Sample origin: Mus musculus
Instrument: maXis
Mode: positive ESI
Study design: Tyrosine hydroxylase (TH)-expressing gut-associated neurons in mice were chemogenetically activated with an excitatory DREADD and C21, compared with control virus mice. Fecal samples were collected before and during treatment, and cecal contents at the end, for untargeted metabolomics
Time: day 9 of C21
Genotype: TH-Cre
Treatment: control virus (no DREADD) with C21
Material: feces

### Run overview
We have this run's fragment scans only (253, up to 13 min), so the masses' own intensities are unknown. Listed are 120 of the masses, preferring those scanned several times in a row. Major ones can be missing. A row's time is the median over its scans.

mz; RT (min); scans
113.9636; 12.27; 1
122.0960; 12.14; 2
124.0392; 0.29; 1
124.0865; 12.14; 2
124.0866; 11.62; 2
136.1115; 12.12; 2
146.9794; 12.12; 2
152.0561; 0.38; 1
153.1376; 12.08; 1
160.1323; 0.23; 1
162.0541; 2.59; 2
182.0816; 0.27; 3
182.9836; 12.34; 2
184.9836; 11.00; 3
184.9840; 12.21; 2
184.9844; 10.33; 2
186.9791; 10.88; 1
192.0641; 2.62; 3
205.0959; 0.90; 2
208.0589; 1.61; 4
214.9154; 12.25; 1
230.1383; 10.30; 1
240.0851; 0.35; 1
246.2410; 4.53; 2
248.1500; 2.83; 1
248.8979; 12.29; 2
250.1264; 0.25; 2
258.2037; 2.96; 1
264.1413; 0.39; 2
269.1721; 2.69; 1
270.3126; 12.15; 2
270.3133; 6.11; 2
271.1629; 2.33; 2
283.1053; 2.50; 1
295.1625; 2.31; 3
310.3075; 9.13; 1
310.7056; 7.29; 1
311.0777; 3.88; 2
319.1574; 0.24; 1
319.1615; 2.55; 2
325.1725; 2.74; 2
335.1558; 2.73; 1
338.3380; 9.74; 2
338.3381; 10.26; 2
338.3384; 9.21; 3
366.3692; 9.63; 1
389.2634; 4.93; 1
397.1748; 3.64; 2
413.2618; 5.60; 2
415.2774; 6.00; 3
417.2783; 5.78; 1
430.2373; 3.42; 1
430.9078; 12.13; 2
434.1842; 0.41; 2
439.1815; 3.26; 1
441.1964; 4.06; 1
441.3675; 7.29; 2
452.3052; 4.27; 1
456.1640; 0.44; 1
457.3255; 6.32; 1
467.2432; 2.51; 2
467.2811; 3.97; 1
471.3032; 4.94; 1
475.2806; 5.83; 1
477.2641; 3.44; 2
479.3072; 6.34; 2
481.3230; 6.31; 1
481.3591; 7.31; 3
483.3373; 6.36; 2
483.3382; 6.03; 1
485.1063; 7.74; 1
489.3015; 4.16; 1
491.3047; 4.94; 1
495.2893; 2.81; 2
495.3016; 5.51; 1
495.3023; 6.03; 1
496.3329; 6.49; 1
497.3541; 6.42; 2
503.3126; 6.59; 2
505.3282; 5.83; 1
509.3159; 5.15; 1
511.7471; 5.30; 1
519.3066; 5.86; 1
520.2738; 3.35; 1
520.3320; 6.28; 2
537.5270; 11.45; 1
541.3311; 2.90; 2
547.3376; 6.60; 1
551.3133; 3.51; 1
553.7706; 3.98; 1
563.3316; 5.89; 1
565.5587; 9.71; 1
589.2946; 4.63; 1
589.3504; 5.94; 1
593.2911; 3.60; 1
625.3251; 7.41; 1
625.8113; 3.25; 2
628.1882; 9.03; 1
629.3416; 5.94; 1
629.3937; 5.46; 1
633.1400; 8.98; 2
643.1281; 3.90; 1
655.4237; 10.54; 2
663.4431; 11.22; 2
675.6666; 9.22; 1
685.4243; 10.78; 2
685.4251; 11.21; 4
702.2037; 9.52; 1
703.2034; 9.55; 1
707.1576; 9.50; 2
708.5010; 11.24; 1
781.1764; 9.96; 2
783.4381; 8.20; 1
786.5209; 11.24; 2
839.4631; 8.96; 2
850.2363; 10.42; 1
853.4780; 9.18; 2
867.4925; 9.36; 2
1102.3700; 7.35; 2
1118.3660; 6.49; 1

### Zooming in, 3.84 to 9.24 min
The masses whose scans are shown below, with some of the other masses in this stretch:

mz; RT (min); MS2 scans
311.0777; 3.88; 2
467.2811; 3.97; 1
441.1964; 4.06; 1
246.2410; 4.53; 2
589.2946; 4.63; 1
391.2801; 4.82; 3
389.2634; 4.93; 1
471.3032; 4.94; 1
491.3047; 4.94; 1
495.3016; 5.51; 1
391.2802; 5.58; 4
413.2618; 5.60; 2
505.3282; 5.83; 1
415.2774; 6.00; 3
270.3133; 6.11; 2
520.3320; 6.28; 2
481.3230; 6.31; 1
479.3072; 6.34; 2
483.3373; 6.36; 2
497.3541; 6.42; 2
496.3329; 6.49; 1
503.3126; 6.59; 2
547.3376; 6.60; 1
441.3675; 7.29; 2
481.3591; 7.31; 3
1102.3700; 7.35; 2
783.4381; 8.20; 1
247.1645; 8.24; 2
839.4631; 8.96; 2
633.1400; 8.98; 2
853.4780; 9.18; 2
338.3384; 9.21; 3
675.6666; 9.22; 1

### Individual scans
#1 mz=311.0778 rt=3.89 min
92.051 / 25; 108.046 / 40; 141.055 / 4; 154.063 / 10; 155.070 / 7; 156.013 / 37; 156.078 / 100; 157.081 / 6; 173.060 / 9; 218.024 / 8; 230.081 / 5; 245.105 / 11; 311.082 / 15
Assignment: Likely Sulfadimethoxine, COc1cc(NS(=O)(=O)c2ccc(N)cc2)nc(OC)n1 (C12H14N4O4S, [M+H]+). Class: Benzene and substituted derivatives.
Candidates for C12H14N4O4S [M+H]+, with the chance of each: Sulfadimethoxine, COc1cc(NS(=O)(=O)c2ccc(N)cc2)nc(OC)n1 0.79 | sulphamoprine, COc1cc(OC)nc(NS(=O)(=O)c2ccc(N)cc2)n1 0.09 | Sulfadoxine, COc1ncnc(NS(=O)(=O)c2ccc(N)cc2)c1OC 0.05 | other 0.07
Annotated peaks: 311.082 = C12H15N4O4S+ precursor | 245.105 = C12H13N4O2+ loss of H2O2S | 156.078 = C6H10N3O2+ | 156.013 = C6H6NO2S+ | 154.063 = C6H8N3O2+ | 108.046 = C6H6NO+ | 92.051 = C6H6N+

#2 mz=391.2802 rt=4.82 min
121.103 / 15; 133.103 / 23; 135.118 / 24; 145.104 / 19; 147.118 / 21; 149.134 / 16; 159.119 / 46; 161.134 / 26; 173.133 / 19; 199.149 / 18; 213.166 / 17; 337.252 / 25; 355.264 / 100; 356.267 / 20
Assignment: Ion formula probably C24H39O4+. Class: Steroids and steroid derivatives. This scan alone may not settle the call.
Candidates, with the chance of each: CC(CCC(=O)O)C1CCC2C3CC(=O)C4CC(O)CCC4(C)C3CCC12C as [M+H]+ 0.13 | 3beta,7beta-Dihydroxychol-5-en-24-oic Acid, CC(CCC(=O)O)C1CCC2C3C(O)C=C4CC(O)CCC4(C)C3CCC12C as [M+H]+ 0.05 | Muricholic acid, CC(CCC(=O)O)C1CCC2C3C(O)C(O)C4CC(O)CCC4(C)C3CCC12C as [M+H-H2O]+ 0.03 | 12alpha-hydroxy-3-oxo-5beta-cholan-24-oate, CC(CCC(=O)O)C1CCC2C3CCC4CC(=O)CCC4(C)C3CC(O)C12C as [M+H]+ 0.03 | other 0.76
Annotated peaks: 355.264 = C24H35O2+ loss of 2 H2O | 337.252 = C24H33O+ loss of 3 H2O | 213.166 = C16H21+ | 199.149 = C15H19+ | 173.133 = C13H17+ | 161.134 = C12H17+ | 159.119 = C12H15+ | 149.134 = C11H17+ | 147.118 = C11H15+ | 145.104 = C11H13+ | 135.118 = C10H15+ | 133.103 = C10H13+ | 121.103 = C9H13+

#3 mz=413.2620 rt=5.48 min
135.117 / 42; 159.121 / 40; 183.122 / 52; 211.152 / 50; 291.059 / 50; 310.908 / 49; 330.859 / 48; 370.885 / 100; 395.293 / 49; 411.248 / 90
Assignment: Ion formula probably C24H38NaO4+. This scan alone may not settle the call.

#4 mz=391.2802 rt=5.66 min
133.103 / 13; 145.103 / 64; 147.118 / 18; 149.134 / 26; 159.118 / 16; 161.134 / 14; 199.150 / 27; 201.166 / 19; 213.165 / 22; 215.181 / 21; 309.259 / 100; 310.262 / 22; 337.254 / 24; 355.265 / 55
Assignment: Tentatively 12-Ketolithocholic acid, CC(CCC(=O)O)C1CCC2C3CCC4CC(O)CCC4(C)C3CC(=O)C12C (C24H38O4, [M+H]+).
Candidates for C24H38O4 [M+H]+, with the chance of each: 12-Ketolithocholic acid, CC(CCC(=O)O)C1CCC2C3CCC4CC(O)CCC4(C)C3CC(=O)C12C 0.56 | CC(CC(O)C(=O)O)C1CCC2C3CCC4CCCCC4(C)C3CC(=O)C12C 0.05 | 7beta-Hydroxy-12-oxo-5beta-cholan-24-oic Acid, CC(CCC(=O)O)C1CCC2C3C(O)CC4CCCCC4(C)C3CC(=O)C12C 0.04 | other 0.35
Annotated peaks: 355.265 = C24H35O2+ loss of 2 H2O | 337.254 = C24H33O+ loss of 3 H2O | 309.259 = C23H33+ | 215.181 = C16H23+ | 213.165 = C16H21+ | 201.166 = C15H21+ | 199.150 = C15H19+ | 161.134 = C12H17+ | 159.118 = C12H15+ | 149.134 = C11H17+ | 147.118 = C11H15+ | 145.103 = C11H13+ | 133.103 = C10H13+

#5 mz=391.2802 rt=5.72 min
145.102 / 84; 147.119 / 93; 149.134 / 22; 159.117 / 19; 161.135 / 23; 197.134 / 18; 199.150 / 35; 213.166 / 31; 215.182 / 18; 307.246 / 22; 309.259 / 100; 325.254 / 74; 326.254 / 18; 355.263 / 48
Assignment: Tentatively 12-Ketolithocholic acid, CC(CCC(=O)O)C1CCC2C3CCC4CC(O)CCC4(C)C3CC(=O)C12C (C24H38O4, [M+H]+). Class: Steroids and steroid derivatives.
Candidates for C24H38O4 [M+H]+, with the chance of each: 12-Ketolithocholic acid, CC(CCC(=O)O)C1CCC2C3CCC4CC(O)CCC4(C)C3CC(=O)C12C 0.51 | 7beta-Hydroxy-12-oxo-5beta-cholan-24-oic Acid, CC(CCC(=O)O)C1CCC2C3C(O)CC4CCCCC4(C)C3CC(=O)C12C 0.04 | other 0.45
Annotated peaks: 355.263 = C24H35O2+ loss of 2 H2O | 325.254 = C23H33O+ | 309.259 = C23H33+ | 307.246 = C23H31+ | 215.182 = C16H23+ | 213.166 = C16H21+ | 199.150 = C15H19+ | 197.134 = C15H17+ | 161.135 = C12H17+ | 159.117 = C12H15+ | 149.134 = C11H17+ | 147.119 = C11H15+ | 145.102 = C11H13+

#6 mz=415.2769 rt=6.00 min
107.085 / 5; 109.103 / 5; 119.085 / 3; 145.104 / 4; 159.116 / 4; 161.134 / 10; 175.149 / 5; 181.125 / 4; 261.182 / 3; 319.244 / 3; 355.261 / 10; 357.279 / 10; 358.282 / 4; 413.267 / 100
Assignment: The ion is C24H40NaO4+.

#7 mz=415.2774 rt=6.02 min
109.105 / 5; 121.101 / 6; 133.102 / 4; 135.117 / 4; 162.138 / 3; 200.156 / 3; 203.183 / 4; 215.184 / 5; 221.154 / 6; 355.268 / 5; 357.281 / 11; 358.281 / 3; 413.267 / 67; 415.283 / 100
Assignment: The ion is C24H40NaO4+. This scan alone may not settle the call.

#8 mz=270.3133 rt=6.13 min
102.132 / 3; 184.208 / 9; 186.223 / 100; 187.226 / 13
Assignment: Ion formula probably C18H40N+.
Annotated peaks: 186.223 = C12H28N+ loss of C6H12 | 184.208 = C12H26N+ loss of C6H14

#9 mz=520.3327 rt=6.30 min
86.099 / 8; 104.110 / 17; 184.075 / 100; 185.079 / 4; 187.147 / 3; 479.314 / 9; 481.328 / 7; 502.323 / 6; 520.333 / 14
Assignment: A weak lead: LPC 18:2, C26H50NO7P, [M+H]+.
Annotated peaks: 481.328 = C24H50O7P+ loss of C2HN | 479.314 = C24H48O7P+ loss of C2H3N | 184.075 = C5H15NO4P+

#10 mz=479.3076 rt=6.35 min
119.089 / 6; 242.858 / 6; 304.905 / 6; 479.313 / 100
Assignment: The ion is C29H44NaO4+. Another ion of the same compound would help confirm this.

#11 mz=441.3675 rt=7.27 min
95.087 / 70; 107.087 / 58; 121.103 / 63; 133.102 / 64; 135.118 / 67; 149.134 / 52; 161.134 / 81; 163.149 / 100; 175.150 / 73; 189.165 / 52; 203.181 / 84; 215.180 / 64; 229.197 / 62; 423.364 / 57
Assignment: Likely Soyaspongenol C, CC1(C)C=CC2(C)CCC3(C)C(=CCC4C5(C)CCC(O)C(C)(CO)C5CCC43C)C2C1 (C30H48O2, [M+H]+). Class: Prenol lipids.
Candidates for C30H48O2 [M+H]+, with the chance of each: Soyaspongenol C, CC1(C)C=CC2(C)CCC3(C)C(=CCC4C5(C)CCC(O)C(C)(CO)C5CCC43C)C2C1 0.78 | allobetulone, CC1(C)CCC23CCC4(C)C(CCC5C6(C)CCC(=O)C(C)(C)C6CCC54C)C2C1OC3 0.05 | betulone, C=C(C)C1CCC2(CO)CCC3(C)C(CCC4C5(C)CCC(=O)C(C)(C)C5CCC43C)C12 0.04 | other 0.13
Annotated peaks: 423.364 = C30H47O+ loss of H2O | 229.197 = C17H25+ | 215.180 = C16H23+ | 203.181 = C15H23+ | 189.165 = C14H21+ | 175.150 = C13H19+ | 163.149 = C12H19+ | 161.134 = C12H17+ | 149.134 = C11H17+ | 135.118 = C10H15+ | 133.102 = C10H13+ | 121.103 = C9H13+ | 107.087 = C8H11+ | 95.087 = C7H11+

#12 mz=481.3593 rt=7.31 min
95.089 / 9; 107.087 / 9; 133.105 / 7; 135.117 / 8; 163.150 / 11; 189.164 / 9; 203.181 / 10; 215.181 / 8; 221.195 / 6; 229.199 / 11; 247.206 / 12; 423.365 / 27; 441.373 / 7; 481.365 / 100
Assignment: Ion C30H50NaO3+, likely [M+Na]+ of C30H50O3; structure open.
Annotated peaks: 481.365 = C30H50NaO3+ precursor | 229.199 = C17H25+ | 221.195 = C15H25O+ | 163.150 = C12H19+ | 107.087 = C8H11+

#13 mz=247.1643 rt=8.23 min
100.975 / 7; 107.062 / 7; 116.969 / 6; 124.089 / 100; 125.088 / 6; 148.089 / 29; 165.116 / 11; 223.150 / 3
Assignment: Ion formula probably C12H19N6+.
Annotated peaks: 165.116 = C8H13N4+ loss of C4H6N2 | 148.089 = C8H10N3+ loss of C4H9N3 | 124.089 = C6H10N3+ | 107.062 = C6H7N2+

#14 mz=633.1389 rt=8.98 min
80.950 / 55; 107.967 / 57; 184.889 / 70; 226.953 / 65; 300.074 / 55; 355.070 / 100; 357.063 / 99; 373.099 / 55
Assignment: Ion formula probably C27H30NaO16+. This scan alone may not settle the call.

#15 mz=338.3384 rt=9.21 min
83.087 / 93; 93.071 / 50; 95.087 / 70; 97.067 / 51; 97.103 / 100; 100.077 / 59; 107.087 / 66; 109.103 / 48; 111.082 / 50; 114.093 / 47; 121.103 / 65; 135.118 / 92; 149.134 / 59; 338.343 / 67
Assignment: Ion C22H44NO+, likely [M+H]+ of C22H43NO; structure open. Class: Fatty Acyls.
Annotated peaks: 338.343 = C22H44NO+ precursor | 149.134 = C11H17+ | 135.118 = C10H15+ | 121.103 = C9H13+ | 114.093 = C6H12NO+ | 111.082 = C7H11O+ | 109.103 = C8H13+ | 107.087 = C8H11+ | 100.077 = C5H10NO+ | 97.103 = C7H13+ | 97.067 = C6H9O+ | 95.087 = C7H11+ | 93.071 = C7H9+ | 83.087 = C6H11+

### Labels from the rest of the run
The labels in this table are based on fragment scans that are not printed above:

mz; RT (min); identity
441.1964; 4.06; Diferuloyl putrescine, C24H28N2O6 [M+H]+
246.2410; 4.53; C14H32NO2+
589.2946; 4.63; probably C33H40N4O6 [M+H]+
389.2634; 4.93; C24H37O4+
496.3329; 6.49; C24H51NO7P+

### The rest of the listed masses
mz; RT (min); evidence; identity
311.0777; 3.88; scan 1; likely Sulfadimethoxine, C12H14N4O4S [M+H]+, often an added standard
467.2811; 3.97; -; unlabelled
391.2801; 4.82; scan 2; tentatively C24H39O4+
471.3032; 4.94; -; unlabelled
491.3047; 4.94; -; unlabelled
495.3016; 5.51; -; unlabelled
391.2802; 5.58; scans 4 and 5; tentatively 12-Ketolithocholic acid, C24H38O4 [M+H]+
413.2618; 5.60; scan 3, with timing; probably [M+Na]+ of the molecule that gives 391.2802 (tentatively 12-Ketolithocholic acid)
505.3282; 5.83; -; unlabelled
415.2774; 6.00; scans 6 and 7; probably C24H40NaO4+
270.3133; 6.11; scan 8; tentatively C18H40N+
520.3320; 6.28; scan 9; tentatively LPC 18:2, C26H50NO7P [M+H]+
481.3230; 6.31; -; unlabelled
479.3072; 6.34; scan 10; probably C29H44NaO4+
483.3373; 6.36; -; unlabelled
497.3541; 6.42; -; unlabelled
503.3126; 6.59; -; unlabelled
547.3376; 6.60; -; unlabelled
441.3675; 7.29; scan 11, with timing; likely Soyaspongenol C, C30H48O2 [M+H]+, though it may just be [M+H-H2O]+ of the molecule that gives 481.3591 (C30H50O3)
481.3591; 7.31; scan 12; probably C30H50O3 [M+Na]+
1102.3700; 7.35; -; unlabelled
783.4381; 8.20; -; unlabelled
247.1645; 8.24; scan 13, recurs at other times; tentatively C12H19N6+ (perhaps background, or a peak's tail)
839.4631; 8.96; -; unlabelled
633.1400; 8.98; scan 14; tentatively C27H30NaO16+
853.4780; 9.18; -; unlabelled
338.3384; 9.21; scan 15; probably C22H43NO [M+H]+
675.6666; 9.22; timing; probably [2M+H]+ of the molecule that gives 338.3384 (C22H43NO)

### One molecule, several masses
- At 5.58 min, 2 masses probably come from one molecule, tentatively 12-Ketolithocholic acid (C24H38O4): 391.2802 [M+H]+ and 413.2618 [M+Na]+.
- At 9.21 min, 2 masses probably come from one molecule, C22H43NO: 338.3384 [M+H]+ and 675.6666 [2M+H]+.